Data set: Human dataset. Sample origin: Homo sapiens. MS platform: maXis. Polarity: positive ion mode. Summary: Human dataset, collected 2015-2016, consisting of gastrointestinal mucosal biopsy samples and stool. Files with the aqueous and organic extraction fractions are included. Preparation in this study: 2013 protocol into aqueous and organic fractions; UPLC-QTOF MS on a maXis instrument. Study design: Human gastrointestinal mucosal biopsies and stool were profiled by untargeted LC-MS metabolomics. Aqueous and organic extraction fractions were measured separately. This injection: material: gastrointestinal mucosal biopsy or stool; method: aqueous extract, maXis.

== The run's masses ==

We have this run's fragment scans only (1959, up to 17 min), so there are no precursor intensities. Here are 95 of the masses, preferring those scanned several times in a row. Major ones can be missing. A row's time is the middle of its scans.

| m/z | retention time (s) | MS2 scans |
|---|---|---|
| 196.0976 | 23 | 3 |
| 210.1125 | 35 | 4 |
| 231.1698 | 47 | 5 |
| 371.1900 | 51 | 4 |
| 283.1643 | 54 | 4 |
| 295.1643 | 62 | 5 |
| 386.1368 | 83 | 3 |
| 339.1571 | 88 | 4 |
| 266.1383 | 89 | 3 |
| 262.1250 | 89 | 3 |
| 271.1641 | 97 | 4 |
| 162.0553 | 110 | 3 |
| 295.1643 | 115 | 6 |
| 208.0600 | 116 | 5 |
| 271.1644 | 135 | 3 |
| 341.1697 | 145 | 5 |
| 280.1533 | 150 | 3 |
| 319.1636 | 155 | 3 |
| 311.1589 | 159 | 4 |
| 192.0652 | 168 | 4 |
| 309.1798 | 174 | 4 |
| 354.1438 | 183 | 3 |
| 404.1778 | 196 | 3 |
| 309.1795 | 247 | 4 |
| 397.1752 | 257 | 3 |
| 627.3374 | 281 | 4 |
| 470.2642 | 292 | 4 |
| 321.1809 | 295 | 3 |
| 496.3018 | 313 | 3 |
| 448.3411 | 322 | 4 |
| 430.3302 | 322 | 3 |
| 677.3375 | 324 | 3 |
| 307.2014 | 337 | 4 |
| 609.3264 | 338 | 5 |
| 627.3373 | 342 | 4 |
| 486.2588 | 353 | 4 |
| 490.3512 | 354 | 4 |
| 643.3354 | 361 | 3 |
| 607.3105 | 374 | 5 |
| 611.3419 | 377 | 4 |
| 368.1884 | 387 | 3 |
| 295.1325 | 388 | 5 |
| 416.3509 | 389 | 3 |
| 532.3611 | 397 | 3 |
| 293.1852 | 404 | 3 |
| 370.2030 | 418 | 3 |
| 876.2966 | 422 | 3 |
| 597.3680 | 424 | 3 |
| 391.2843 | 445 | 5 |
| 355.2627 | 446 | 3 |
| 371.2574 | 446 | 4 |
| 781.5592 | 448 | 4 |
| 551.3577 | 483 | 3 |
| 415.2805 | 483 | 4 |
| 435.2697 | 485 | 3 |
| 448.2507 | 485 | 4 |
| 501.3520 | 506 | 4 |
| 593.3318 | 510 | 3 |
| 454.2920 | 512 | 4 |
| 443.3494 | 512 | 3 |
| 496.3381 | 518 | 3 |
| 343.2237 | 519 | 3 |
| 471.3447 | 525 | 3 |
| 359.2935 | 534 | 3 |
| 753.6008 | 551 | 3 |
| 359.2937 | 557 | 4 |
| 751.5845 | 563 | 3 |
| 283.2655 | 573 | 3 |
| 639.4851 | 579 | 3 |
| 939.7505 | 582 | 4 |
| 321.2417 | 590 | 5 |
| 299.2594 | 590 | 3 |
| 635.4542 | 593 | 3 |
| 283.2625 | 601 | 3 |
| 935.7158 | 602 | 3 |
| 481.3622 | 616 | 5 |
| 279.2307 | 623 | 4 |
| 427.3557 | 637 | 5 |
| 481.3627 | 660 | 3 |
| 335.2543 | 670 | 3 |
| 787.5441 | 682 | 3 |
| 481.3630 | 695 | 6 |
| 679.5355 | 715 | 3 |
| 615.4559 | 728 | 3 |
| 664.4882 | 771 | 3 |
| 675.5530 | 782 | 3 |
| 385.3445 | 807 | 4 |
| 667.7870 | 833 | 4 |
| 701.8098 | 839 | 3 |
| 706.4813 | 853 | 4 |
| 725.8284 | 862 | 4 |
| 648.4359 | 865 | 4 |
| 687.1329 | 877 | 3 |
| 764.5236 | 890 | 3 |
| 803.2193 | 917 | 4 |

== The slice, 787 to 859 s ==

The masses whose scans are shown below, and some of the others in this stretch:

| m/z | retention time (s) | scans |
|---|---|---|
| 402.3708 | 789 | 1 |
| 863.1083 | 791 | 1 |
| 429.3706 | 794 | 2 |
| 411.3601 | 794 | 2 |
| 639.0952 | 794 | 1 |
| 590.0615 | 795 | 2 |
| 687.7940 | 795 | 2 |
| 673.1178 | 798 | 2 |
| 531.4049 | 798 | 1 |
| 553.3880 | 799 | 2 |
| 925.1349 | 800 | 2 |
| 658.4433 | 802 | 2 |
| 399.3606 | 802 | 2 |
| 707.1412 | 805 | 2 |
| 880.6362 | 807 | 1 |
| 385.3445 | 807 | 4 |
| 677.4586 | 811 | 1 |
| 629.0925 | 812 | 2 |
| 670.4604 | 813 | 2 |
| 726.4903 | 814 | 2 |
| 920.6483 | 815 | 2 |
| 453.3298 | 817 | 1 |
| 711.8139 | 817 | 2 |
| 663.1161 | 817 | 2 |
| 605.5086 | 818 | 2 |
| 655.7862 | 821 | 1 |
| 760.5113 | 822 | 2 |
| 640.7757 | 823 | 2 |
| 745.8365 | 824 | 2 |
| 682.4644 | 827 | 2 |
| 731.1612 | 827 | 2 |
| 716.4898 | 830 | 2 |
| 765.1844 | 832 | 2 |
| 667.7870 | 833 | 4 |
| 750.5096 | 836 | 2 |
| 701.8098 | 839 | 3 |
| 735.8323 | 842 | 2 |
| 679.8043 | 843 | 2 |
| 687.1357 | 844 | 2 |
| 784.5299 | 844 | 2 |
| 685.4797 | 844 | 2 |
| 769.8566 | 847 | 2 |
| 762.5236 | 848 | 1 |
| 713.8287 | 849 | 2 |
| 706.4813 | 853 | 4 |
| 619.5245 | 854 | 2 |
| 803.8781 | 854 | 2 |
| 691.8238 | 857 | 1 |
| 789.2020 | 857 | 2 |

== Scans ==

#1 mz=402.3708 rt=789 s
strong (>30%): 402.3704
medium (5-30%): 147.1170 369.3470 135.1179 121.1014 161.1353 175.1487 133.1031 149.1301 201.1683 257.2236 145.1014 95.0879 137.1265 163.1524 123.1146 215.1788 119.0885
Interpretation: Fragment formulas: 175.1487 C13H19+, 147.1170 C11H15+, 121.1014 C9H13+. Composition C27H48NO+; not identified further.

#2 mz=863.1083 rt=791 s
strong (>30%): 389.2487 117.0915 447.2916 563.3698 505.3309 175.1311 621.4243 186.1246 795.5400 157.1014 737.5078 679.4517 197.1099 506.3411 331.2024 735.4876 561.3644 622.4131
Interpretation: By mass alone: 157.1014 C12H13+, 117.0915 C6H13O2+. No confident formula. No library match.

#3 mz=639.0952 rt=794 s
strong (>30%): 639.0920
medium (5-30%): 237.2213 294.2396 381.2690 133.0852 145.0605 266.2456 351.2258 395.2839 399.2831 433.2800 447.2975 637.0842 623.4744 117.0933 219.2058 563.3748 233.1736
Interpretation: By mass alone: 145.0605 C5H9N2O3+. No confident formula. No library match.

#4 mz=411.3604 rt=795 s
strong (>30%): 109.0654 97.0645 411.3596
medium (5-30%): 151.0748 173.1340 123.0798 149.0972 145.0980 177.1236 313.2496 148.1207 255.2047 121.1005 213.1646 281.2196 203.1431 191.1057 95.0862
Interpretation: Peaks explained: 213.1646 C16H21+, 203.1431 C14H19O+, 123.0798 C8H11O+, 121.1005 C9H13+, 109.0654 C7H9O+, 97.0645 C6H9O+. Best ion formula, uncertain: C29H47O+. Class: Steroids and steroid derivatives.
Chance of each structure for C29H46O [M+H]+: Stigmasta-4,22-dien-3-one, CCC(C=CC(C)C1CCC2C3CCC4=CC(=O)CCC4(C)C3CCC12C)C(C)C, p=0.14; CC=C(CCC(C)C1CCC2C3CCC4=CC(=O)CCC4(C)C3CCC12C)C(C)C, p=0.08; CCC(C=CC(C)C1CCC2C3CC(=O)C45CC4CCC5(C)C3CCC12C)C(C)C, p=0.07; CCC(=CCC(C)C)C(C)C1CCC2C3CCC4=CC(=O)CCC4(C)C3CCC12C, p=0.06; C=C(CCC(C)C1CCC2C3CCC4=CC(=O)CCC4(C)C3CCC12C)C(C)(C)C, p=0.05; other, p=0.60

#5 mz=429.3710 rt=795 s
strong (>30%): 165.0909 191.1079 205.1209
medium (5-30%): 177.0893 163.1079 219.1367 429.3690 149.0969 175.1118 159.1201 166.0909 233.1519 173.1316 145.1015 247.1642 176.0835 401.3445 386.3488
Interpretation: Best ion formula, uncertain: C29H49O2+. This scan alone may not settle the call.

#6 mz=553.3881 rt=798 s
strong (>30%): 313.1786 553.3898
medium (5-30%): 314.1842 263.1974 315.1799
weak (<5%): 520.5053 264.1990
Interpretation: Tentatively CCCCCCCCCCCCOC(=O)CCSCCC(=O)OCCCCCCC(O)CCCCC or a related isomer (C30H58O5S, [M+Na]+). This ion alone may not settle the call.

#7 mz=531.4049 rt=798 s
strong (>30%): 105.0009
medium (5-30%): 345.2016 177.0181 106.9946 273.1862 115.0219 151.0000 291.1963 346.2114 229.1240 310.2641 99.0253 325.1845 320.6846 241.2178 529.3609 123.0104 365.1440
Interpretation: Elutes with scan 6, and together they fit one molecule, C30H58O5S, as [M+Na]+ there and [M+H]+ here. Fragment formulas: 291.1963 C18H27O3+, 273.1862 C18H25O2+, 123.0104 C3H7O3S+, 115.0219 C5H7OS+, 105.0009 C3H5O2S+, 99.0253 C5H7S+. Tentatively CCCCCCCCCCCCOC(=O)CCSCCC(=O)OCCCCCCC(O)CCCCC or a related isomer (C30H58O5S, [M+H]+).

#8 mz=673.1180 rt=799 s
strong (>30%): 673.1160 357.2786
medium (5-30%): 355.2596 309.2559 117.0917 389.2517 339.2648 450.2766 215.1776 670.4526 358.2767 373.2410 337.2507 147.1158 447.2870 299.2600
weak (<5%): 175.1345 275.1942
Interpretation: By mass alone: 147.1158 C11H15+, 117.0917 C6H13O2+. No confident formula. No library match.

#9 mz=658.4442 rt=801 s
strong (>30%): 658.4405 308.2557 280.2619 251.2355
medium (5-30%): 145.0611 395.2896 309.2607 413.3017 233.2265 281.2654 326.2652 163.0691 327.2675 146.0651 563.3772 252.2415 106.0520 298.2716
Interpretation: No confident formula. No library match.

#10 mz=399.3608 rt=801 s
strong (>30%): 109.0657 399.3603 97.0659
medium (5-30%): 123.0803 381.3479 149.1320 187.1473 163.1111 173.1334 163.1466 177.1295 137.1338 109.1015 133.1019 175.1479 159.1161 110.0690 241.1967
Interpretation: Composition C28H47O+; not identified further. This scan alone may not settle the call.

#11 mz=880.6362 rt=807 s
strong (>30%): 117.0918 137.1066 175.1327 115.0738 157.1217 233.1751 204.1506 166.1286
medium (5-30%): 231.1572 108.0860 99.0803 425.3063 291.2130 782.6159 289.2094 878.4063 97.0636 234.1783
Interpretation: By mass alone: 137.1066 C8H13N2+, 117.0918 C6H13O2+. No confident formula. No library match.

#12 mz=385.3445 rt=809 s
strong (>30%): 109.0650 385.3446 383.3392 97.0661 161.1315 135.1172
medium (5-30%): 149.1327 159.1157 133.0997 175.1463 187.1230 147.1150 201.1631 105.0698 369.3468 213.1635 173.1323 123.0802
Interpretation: Composition C27H45O+; not identified further.

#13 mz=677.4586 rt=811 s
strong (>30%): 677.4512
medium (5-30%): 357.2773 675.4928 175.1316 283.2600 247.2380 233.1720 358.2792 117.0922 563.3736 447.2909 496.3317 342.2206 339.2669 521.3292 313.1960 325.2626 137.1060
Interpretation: No confident formula. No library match.

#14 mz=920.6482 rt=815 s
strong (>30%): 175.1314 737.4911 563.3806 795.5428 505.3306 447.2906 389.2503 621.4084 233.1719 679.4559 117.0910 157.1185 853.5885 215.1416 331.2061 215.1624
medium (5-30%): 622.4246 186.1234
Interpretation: By mass alone: 117.0910 C6H13O2+. No confident formula. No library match.

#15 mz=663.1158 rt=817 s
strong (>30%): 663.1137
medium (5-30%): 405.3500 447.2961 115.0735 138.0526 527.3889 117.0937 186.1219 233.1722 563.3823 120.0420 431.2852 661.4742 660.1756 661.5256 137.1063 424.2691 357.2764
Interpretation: By mass alone: 137.1063 C8H13N2+. No confident formula. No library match.

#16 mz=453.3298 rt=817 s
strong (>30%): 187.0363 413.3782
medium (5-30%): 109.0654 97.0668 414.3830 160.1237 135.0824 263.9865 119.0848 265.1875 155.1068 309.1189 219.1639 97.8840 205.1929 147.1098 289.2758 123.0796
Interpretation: By mass alone: 155.1068 C9H15O2+, 119.0848 C9H11+, 109.0654 C7H9O+. No confident formula. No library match.

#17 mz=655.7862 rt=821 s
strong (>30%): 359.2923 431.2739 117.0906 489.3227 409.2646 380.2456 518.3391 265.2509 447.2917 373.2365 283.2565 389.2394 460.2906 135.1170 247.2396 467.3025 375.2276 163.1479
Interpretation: By mass alone: 163.1479 C12H19+, 135.1170 C10H15+. No confident formula. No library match.

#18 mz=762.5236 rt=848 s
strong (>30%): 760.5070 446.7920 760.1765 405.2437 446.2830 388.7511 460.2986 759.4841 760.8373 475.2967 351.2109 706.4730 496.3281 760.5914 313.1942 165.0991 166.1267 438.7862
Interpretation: Best ion formula, uncertain: C40H77NO10P+. This scan alone may not settle the call.

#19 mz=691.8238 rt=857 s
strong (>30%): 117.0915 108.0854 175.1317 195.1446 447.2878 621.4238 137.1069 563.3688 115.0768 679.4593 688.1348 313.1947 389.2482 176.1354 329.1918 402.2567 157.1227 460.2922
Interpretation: By mass alone: 157.1227 C9H17O2+, 137.1069 C8H13N2+, 117.0915 C6H13O2+. No confident formula. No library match.

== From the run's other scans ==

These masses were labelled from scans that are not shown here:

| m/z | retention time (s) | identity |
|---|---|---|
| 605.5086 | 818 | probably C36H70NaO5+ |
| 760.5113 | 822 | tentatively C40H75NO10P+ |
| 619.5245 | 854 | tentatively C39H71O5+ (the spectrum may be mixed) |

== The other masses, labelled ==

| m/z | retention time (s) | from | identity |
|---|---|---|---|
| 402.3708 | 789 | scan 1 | probably C27H48NO+ |
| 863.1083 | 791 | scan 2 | unassigned |
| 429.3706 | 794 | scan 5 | tentatively C29H49O2+ |
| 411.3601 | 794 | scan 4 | tentatively C29H47O+ |
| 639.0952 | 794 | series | likely a PEG-type polymer or detergent, one of a series 44.026 Da apart in neutral mass |
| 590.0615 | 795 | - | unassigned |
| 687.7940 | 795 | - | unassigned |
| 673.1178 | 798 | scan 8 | unassigned |
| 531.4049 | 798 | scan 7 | tentatively CCCCCCCCCCCCOC(=O)CCSCCC(=O)OCCCCCCC(O)CCCCC or an isomer, C30H58O5S [M+H]+, usually a lab contaminant |
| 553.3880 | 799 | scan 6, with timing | probably [M+Na]+ of the molecule that gives 531.4049 (tentatively CCCCCCCCCCCCOC(=O)CCSCCC(=O)OCCCCCCC(O)CCCCC or an isomer), usually a lab contaminant |
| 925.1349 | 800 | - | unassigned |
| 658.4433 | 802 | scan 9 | unassigned |
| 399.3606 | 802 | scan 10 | probably C28H47O+ |
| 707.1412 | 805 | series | likely a PEG-type polymer or detergent, one of a series 44.026 Da apart in neutral mass |
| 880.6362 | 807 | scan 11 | unassigned |
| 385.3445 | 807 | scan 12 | C27H45O+ |
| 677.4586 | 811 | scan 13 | unassigned |
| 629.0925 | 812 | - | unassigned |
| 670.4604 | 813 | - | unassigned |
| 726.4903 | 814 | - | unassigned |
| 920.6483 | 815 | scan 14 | unassigned |
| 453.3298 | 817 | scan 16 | unassigned |
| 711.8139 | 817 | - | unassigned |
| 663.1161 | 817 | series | likely a PEG-type polymer or detergent, one of a series 44.026 Da apart in neutral mass |
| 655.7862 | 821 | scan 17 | unassigned |
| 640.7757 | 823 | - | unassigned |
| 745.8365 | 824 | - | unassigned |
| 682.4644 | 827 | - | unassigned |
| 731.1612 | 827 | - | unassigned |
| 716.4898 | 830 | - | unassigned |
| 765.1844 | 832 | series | likely a PEG-type polymer or detergent, one of a series 44.026 Da apart in neutral mass |
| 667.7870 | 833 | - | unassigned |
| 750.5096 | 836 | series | likely a PEG-type polymer or detergent, one of a series 44.026 Da apart in neutral mass |
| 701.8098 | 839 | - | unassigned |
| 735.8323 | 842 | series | likely a PEG-type polymer or detergent, one of a series 44.026 Da apart in neutral mass |
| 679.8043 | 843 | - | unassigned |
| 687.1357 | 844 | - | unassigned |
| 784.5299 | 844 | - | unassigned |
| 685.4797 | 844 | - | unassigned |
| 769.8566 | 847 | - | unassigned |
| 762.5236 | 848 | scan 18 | tentatively C40H77NO10P+ |
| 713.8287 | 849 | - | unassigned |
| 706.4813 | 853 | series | likely a PEG-type polymer or detergent, one of a series 44.026 Da apart in neutral mass |
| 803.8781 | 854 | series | likely a PEG-type polymer or detergent, one of a series 44.026 Da apart in neutral mass |
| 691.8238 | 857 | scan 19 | unassigned |
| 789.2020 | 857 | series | likely a PEG-type polymer or detergent, one of a series 44.026 Da apart in neutral mass |

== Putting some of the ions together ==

- At 798 s, 2 masses probably come from one molecule, tentatively CCCCCCCCCCCCOC(=O)CCSCCC(=O)OCCCCCCC(O)CCCCC or an isomer (C30H58O5S), usually a lab contaminant: 531.4049 [M+H]+ and 553.3880 [M+Na]+.